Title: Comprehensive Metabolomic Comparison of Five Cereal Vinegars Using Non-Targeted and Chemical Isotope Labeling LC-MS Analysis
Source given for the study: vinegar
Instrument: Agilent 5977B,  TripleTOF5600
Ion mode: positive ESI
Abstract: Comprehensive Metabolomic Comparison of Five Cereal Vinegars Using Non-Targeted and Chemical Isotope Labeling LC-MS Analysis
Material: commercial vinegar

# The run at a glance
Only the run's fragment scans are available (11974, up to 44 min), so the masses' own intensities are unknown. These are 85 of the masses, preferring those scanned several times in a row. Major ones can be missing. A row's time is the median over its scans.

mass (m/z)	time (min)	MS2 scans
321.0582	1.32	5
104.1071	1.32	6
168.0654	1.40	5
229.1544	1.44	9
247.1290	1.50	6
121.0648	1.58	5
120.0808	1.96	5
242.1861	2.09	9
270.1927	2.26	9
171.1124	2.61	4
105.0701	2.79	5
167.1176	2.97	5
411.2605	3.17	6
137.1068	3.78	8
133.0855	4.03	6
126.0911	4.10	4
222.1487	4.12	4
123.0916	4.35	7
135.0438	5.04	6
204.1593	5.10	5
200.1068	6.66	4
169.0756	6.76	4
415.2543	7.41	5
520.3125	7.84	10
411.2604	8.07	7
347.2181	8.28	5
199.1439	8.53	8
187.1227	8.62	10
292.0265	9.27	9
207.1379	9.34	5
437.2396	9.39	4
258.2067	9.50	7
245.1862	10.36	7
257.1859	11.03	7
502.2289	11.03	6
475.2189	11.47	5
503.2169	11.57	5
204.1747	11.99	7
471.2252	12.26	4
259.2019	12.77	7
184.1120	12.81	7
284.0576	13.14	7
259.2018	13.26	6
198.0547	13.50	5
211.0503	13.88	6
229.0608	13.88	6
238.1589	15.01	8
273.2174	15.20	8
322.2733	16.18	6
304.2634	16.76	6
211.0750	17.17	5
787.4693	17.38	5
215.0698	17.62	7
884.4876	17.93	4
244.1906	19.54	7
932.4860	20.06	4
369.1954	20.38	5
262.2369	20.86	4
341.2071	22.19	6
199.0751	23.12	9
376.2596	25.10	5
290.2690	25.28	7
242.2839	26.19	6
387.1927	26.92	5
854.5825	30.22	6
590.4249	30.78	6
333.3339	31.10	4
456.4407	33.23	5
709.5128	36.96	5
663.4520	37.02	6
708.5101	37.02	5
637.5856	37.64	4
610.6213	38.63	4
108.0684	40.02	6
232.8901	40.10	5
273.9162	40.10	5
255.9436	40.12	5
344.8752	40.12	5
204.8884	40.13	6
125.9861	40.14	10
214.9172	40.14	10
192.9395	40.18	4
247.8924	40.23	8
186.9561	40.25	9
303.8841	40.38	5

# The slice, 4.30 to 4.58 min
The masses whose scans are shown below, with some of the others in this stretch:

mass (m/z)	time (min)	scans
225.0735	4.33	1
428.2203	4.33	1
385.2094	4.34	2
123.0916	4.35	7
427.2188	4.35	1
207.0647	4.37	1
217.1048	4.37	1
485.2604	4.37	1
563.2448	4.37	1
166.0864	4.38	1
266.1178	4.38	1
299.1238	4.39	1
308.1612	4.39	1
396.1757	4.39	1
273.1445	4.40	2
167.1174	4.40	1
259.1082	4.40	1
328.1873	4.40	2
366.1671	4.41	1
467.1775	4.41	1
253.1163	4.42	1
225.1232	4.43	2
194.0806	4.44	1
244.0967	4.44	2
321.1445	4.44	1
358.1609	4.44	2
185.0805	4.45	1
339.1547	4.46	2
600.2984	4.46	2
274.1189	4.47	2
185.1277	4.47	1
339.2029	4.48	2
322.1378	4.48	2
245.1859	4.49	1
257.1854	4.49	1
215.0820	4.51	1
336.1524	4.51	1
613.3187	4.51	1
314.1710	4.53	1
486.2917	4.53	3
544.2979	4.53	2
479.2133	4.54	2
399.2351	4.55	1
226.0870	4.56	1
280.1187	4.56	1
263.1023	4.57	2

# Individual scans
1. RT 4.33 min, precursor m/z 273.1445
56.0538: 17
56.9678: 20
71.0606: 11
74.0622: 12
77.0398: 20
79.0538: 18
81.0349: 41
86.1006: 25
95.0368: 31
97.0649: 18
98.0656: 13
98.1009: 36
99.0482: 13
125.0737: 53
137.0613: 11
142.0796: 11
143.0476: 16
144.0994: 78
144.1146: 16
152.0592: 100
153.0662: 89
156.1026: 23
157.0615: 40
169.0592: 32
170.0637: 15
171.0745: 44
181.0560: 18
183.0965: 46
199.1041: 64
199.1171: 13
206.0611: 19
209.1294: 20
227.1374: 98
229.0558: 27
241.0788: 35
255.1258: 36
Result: Tentative composition C12H21N2O5+. This scan alone may not settle the call.

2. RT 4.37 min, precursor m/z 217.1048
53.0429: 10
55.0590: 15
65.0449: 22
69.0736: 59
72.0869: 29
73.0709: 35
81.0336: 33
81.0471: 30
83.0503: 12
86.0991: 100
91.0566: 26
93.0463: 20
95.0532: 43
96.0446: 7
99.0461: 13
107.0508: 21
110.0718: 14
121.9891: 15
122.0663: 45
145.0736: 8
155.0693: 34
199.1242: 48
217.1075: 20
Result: Tentative composition C13H14NO2+. The selected precursor is its M+1 isotope peak.

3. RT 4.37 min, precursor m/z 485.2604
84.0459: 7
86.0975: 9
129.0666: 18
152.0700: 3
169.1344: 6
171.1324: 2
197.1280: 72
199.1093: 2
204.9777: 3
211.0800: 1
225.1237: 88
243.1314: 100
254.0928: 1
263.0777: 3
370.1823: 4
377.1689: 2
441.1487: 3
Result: Ion formula C22H37N4O8+; adduct and structure open.
Fragment ions:
- 243.1314 C6H19N4O6+
- 225.1237 C11H17N2O3+
- 197.1280 C10H17N2O2+
- 169.1344 C9H17N2O+
- 129.0666 C5H9N2O2+
- 86.0975 C5H12N+

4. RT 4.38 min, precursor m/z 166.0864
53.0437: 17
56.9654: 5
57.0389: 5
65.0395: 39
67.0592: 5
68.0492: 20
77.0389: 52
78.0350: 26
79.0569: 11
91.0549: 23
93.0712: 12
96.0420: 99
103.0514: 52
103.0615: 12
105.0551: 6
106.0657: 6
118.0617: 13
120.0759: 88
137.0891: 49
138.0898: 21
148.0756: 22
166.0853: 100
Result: Likely formula C9H11NO2 ([M+H]+, ion C9H12NO2+).

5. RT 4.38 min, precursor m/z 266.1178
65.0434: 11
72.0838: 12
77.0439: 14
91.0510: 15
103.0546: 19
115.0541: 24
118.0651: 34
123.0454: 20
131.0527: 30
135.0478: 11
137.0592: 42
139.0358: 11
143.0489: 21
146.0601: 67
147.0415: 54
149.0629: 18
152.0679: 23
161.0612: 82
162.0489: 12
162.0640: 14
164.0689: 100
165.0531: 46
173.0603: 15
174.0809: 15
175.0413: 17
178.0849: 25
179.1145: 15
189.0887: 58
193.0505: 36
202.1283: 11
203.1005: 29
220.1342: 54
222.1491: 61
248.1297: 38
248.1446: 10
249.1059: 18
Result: Tentative composition C17H16NO2+. Much of the strong signal is not assigned to this ion.

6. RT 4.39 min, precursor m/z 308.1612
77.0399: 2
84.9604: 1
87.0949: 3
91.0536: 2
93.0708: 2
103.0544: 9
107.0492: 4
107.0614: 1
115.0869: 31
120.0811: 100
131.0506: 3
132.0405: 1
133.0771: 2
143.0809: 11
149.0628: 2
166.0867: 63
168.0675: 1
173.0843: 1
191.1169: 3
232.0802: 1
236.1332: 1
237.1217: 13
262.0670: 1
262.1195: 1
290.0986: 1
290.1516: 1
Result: Likely formula C15H21N3O4 ([M+H]+, ion C15H22N3O4+).
Fragment ions:
- 166.0867 C9H12NO2+
- 143.0809 C6H11N2O2+
- 120.0811 C8H10N+
- 115.0869 C5H11N2O+
- 103.0544 C8H7+

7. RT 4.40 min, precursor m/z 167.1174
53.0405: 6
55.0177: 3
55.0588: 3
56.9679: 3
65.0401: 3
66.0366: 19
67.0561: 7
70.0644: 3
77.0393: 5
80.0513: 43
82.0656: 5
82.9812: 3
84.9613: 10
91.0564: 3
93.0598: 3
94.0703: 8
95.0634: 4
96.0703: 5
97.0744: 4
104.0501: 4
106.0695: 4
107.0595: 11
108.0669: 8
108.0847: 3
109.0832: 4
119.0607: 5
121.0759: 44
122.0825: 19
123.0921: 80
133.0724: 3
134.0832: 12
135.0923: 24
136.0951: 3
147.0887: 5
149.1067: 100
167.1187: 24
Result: Likely formula C9H14N2O ([M+H]+, ion C9H15N2O+). Likely class: Diazines.
Fragment ions:
- 167.1187 precursor
- 149.1067 C9H13N2+
- 135.0923 C8H11N2+
- 134.0832 C8H10N2+•
- 123.0921 C7H11N2+
- 121.0759 C7H9N2+
- 119.0607 C7H7N2+
- 107.0595 C6H7N2+
- 82.0656 C5H8N+
- 77.0393 C6H5+

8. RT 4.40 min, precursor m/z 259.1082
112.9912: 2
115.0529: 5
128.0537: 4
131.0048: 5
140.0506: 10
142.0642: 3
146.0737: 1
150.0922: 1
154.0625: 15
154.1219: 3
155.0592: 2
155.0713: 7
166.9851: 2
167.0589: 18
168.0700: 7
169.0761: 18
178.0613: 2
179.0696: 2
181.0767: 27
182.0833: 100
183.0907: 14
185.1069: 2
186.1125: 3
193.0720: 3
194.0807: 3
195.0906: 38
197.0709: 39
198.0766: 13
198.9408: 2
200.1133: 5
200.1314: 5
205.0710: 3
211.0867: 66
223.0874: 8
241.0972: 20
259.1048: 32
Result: Likely formula C14H14N2O3 ([M+H]+, ion C14H15N2O3+).
Fragment ions:
- 241.0972 C14H13N2O2+
- 223.0874 C14H11N2O+
- 211.0867 C13H11N2O+
- 197.0709 C12H9N2O+
- 195.0906 C13H11N2+
- 183.0907 C12H11N2+
- 182.0833 C12H10N2+•
- 181.0767 C12H9N2+
- 169.0761 C11H9N2+
- 167.0589 C8H9NO3+•
- 155.0713 C8H11O3+
- 154.0625 C8H10O3+•
- 140.0506 C10H6N+
Structure candidates for C14H14N2O3 [M+H]+, most likely first:
- 0.16 OCC(O)C(O)c1nccc2c1[nH]c1ccccc12 (in silico)
- 0.03 OC(O)C(O)Cc1nccc2c1[nH]c1ccccc12 (in silico)
- 0.81 other

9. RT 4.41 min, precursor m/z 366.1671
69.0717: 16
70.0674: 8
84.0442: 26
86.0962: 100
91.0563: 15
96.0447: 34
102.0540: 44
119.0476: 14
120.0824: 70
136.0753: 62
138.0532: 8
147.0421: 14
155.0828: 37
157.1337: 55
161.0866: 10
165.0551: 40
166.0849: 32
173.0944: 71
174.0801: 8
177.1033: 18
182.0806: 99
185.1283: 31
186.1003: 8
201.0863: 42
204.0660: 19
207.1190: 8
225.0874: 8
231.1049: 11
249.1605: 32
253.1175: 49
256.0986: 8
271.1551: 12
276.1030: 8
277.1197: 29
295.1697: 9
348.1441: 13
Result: By mass alone: 102.0540 C4H8NO2+, 86.0962 C5H12N+, 84.0442 C4H6NO+. Possible markers: 86.0962 (leucine or isoleucine immonium), 84.0442 (glutamate or glutamine fragment). Formula: undetermined. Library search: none.

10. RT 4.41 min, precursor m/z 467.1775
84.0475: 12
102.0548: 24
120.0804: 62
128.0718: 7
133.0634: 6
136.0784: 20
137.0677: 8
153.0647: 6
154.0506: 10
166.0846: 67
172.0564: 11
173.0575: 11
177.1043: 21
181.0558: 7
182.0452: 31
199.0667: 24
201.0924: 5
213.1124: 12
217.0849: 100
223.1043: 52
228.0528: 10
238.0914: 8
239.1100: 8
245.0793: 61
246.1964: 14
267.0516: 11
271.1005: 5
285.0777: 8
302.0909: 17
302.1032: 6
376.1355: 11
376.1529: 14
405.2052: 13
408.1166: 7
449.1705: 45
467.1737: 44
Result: Ion formula C20H27N4O9+; adduct and structure open. Likely class: Polypeptides.
Fragment ions:
- 467.1737 precursor
- 449.1705 C20H25N4O8+
- 376.1529 C18H22N3O6+
- 376.1355 C14H22N3O9+
- 302.1032 C16H16NO5+
- 285.0777 C16H13O5+
- 267.0516 C12H11O7+
- 246.1964 C15H24N3+
- 245.0793 C12H11N3O3+•
- 223.1043 C6H15N4O5+
- 201.0924 C13H13O2+
- 182.0452 C8H8NO4+
- 173.0575 C9H7N3O+•
- 154.0506 C7H8NO3+
- 128.0718 C6H10NO2+
- 120.0804 C8H10N+
- 102.0548 C4H8NO2+

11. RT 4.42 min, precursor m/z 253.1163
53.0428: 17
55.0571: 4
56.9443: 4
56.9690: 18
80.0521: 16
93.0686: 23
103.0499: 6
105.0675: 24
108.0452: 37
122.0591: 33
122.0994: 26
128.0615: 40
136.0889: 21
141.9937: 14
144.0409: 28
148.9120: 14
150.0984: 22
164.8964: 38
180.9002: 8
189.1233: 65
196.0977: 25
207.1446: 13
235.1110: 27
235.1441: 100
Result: By mass alone: 103.0499 C3H7N2O2+. Formula: undetermined. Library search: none.

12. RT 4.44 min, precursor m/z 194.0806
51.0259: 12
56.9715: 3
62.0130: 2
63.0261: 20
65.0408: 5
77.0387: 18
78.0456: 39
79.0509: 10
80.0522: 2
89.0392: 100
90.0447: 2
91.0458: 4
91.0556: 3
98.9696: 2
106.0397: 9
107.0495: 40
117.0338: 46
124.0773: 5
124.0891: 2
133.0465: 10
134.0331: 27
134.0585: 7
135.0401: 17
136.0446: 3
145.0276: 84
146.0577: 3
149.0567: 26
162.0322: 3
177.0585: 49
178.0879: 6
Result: Ion formula C10H12NO3+; adduct and structure open. Likely class: Cinnamic acids and derivatives.
Fragment ions:
- 145.0276 C9H5O2+
- 117.0338 C8H5O+
- 107.0495 C7H7O+
- 89.0392 C7H5+
- 78.0456 C6H6+•
- 77.0387 C6H5+

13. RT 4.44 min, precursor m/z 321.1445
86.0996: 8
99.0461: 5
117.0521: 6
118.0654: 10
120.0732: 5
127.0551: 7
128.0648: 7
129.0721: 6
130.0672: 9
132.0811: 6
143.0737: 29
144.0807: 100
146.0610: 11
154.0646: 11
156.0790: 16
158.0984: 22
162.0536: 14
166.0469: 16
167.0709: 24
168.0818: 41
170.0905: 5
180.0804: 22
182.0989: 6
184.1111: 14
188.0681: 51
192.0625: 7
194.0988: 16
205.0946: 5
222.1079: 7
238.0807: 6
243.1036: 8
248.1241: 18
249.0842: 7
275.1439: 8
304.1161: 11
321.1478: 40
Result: Likely formula C16H20N2O5 ([M+H]+, ion C16H21N2O5+).
Fragment ions:
- 321.1478 precursor
- 243.1036 C15H15O3+
- 184.1111 C13H14N+
- 180.0804 C13H10N+
- 168.0818 C12H10N+
- 167.0709 C9H11O3+
- 154.0646 C11H8N+
- 146.0610 C9H8NO+
- 144.0807 C10H10N+
- 143.0737 C10H9N+•
- 132.0811 C9H10N+
- 127.0551 C10H7+
- 118.0654 C8H8N+

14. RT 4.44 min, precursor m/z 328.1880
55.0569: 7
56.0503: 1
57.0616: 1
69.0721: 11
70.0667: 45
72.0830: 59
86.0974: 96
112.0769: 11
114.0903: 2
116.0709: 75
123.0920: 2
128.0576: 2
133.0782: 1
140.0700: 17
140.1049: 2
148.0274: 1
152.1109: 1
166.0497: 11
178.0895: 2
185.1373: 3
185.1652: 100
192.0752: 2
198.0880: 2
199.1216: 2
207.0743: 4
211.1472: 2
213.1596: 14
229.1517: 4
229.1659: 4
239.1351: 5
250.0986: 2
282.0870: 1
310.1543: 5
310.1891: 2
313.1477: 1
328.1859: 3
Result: By mass alone: 116.0709 C5H10NO2+, 112.0769 C6H10NO+, 86.0974 C5H12N+. Possible markers: 86.0974 (leucine or isoleucine immonium). Formula: undetermined. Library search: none.

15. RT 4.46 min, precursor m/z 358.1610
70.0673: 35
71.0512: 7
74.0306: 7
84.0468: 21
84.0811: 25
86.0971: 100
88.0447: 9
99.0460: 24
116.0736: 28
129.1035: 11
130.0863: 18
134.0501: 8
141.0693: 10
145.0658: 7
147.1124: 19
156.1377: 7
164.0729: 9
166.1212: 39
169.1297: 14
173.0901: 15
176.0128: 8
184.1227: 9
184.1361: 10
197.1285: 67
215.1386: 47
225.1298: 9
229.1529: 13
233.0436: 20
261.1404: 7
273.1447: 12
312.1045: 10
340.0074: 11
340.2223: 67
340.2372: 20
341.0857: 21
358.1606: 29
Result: Tentative composition C15H24N3O7+. The call may need more than this one scan.
Fragment ions:
- 358.1606 precursor
- 273.1447 C12H21N2O5+
- 233.0436 C12H9O5+
- 215.1386 C10H19N2O3+
- 197.1285 C10H17N2O2+
- 156.1377 C9H18NO+
- 147.1124 C6H15N2O2+
- 145.0658 C10H9O+
- 141.0693 C11H9+
- 130.0863 C6H12NO2+
- 129.1035 C6H13N2O+
- 86.0971 C5H12N+
- 84.0811 C5H10N+

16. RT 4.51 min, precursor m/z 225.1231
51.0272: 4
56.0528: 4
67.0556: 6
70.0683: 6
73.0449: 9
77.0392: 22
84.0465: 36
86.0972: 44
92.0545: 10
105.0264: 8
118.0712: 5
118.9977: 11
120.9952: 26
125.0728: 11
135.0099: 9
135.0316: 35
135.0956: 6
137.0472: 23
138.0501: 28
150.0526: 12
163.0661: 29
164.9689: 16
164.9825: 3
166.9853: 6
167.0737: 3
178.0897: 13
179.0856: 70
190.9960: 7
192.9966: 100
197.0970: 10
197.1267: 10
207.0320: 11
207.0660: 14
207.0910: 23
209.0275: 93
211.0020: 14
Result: Tentative composition C11H17N2O3+. Much of the strong signal is not assigned to this ion.

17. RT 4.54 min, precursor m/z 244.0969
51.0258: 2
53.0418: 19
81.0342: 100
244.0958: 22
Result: Tentative composition C14H14NO3+.
Fragment ions:
- 244.0958 precursor
- 81.0342 C5H5O+

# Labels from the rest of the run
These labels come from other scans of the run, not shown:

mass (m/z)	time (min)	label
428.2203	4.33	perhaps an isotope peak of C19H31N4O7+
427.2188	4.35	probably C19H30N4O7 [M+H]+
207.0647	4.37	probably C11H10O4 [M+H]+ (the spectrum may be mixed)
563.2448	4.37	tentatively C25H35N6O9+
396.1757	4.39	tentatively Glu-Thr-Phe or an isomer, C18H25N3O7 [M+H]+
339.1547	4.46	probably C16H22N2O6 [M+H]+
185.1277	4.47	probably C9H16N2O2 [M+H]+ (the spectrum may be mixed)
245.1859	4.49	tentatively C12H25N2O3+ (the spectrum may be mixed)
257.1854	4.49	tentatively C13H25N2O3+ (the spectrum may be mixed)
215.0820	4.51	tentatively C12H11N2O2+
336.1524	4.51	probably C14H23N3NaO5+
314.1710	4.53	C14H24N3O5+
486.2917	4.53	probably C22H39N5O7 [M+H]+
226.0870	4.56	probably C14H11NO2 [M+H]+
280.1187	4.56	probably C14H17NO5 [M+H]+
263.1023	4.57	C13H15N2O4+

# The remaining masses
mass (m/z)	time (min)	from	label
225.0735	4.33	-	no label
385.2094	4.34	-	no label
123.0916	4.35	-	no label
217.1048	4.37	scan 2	perhaps an isotope peak of C13H14NO2+
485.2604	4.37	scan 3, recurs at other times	C22H37N4O8+ (perhaps background, or a peak's tail)
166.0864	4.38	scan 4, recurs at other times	probably C9H11NO2 [M+H]+ (perhaps background, or a peak's tail)
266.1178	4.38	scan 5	tentatively C17H16NO2+ (the spectrum may be mixed)
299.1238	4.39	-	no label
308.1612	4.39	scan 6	probably C15H21N3O4 [M+H]+
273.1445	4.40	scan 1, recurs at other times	tentatively C12H21N2O5+ (perhaps background, or a peak's tail)
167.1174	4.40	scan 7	probably C9H14N2O [M+H]+
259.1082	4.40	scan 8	probably C14H14N2O3 [M+H]+
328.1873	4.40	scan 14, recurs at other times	no label (perhaps background, or a peak's tail)
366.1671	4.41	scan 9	no label
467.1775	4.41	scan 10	C20H27N4O9+
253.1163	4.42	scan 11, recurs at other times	no label (perhaps background, or a peak's tail)
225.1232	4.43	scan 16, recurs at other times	tentatively C11H17N2O3+ (the spectrum may be mixed) (perhaps background, or a peak's tail)
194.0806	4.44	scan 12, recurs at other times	C10H12NO3+ (perhaps background, or a peak's tail)
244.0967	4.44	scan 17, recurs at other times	tentatively C14H14NO3+ (perhaps background, or a peak's tail)
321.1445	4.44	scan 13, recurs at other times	probably C16H20N2O5 [M+H]+ (perhaps background, or a peak's tail)
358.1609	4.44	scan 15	tentatively C15H24N3O7+
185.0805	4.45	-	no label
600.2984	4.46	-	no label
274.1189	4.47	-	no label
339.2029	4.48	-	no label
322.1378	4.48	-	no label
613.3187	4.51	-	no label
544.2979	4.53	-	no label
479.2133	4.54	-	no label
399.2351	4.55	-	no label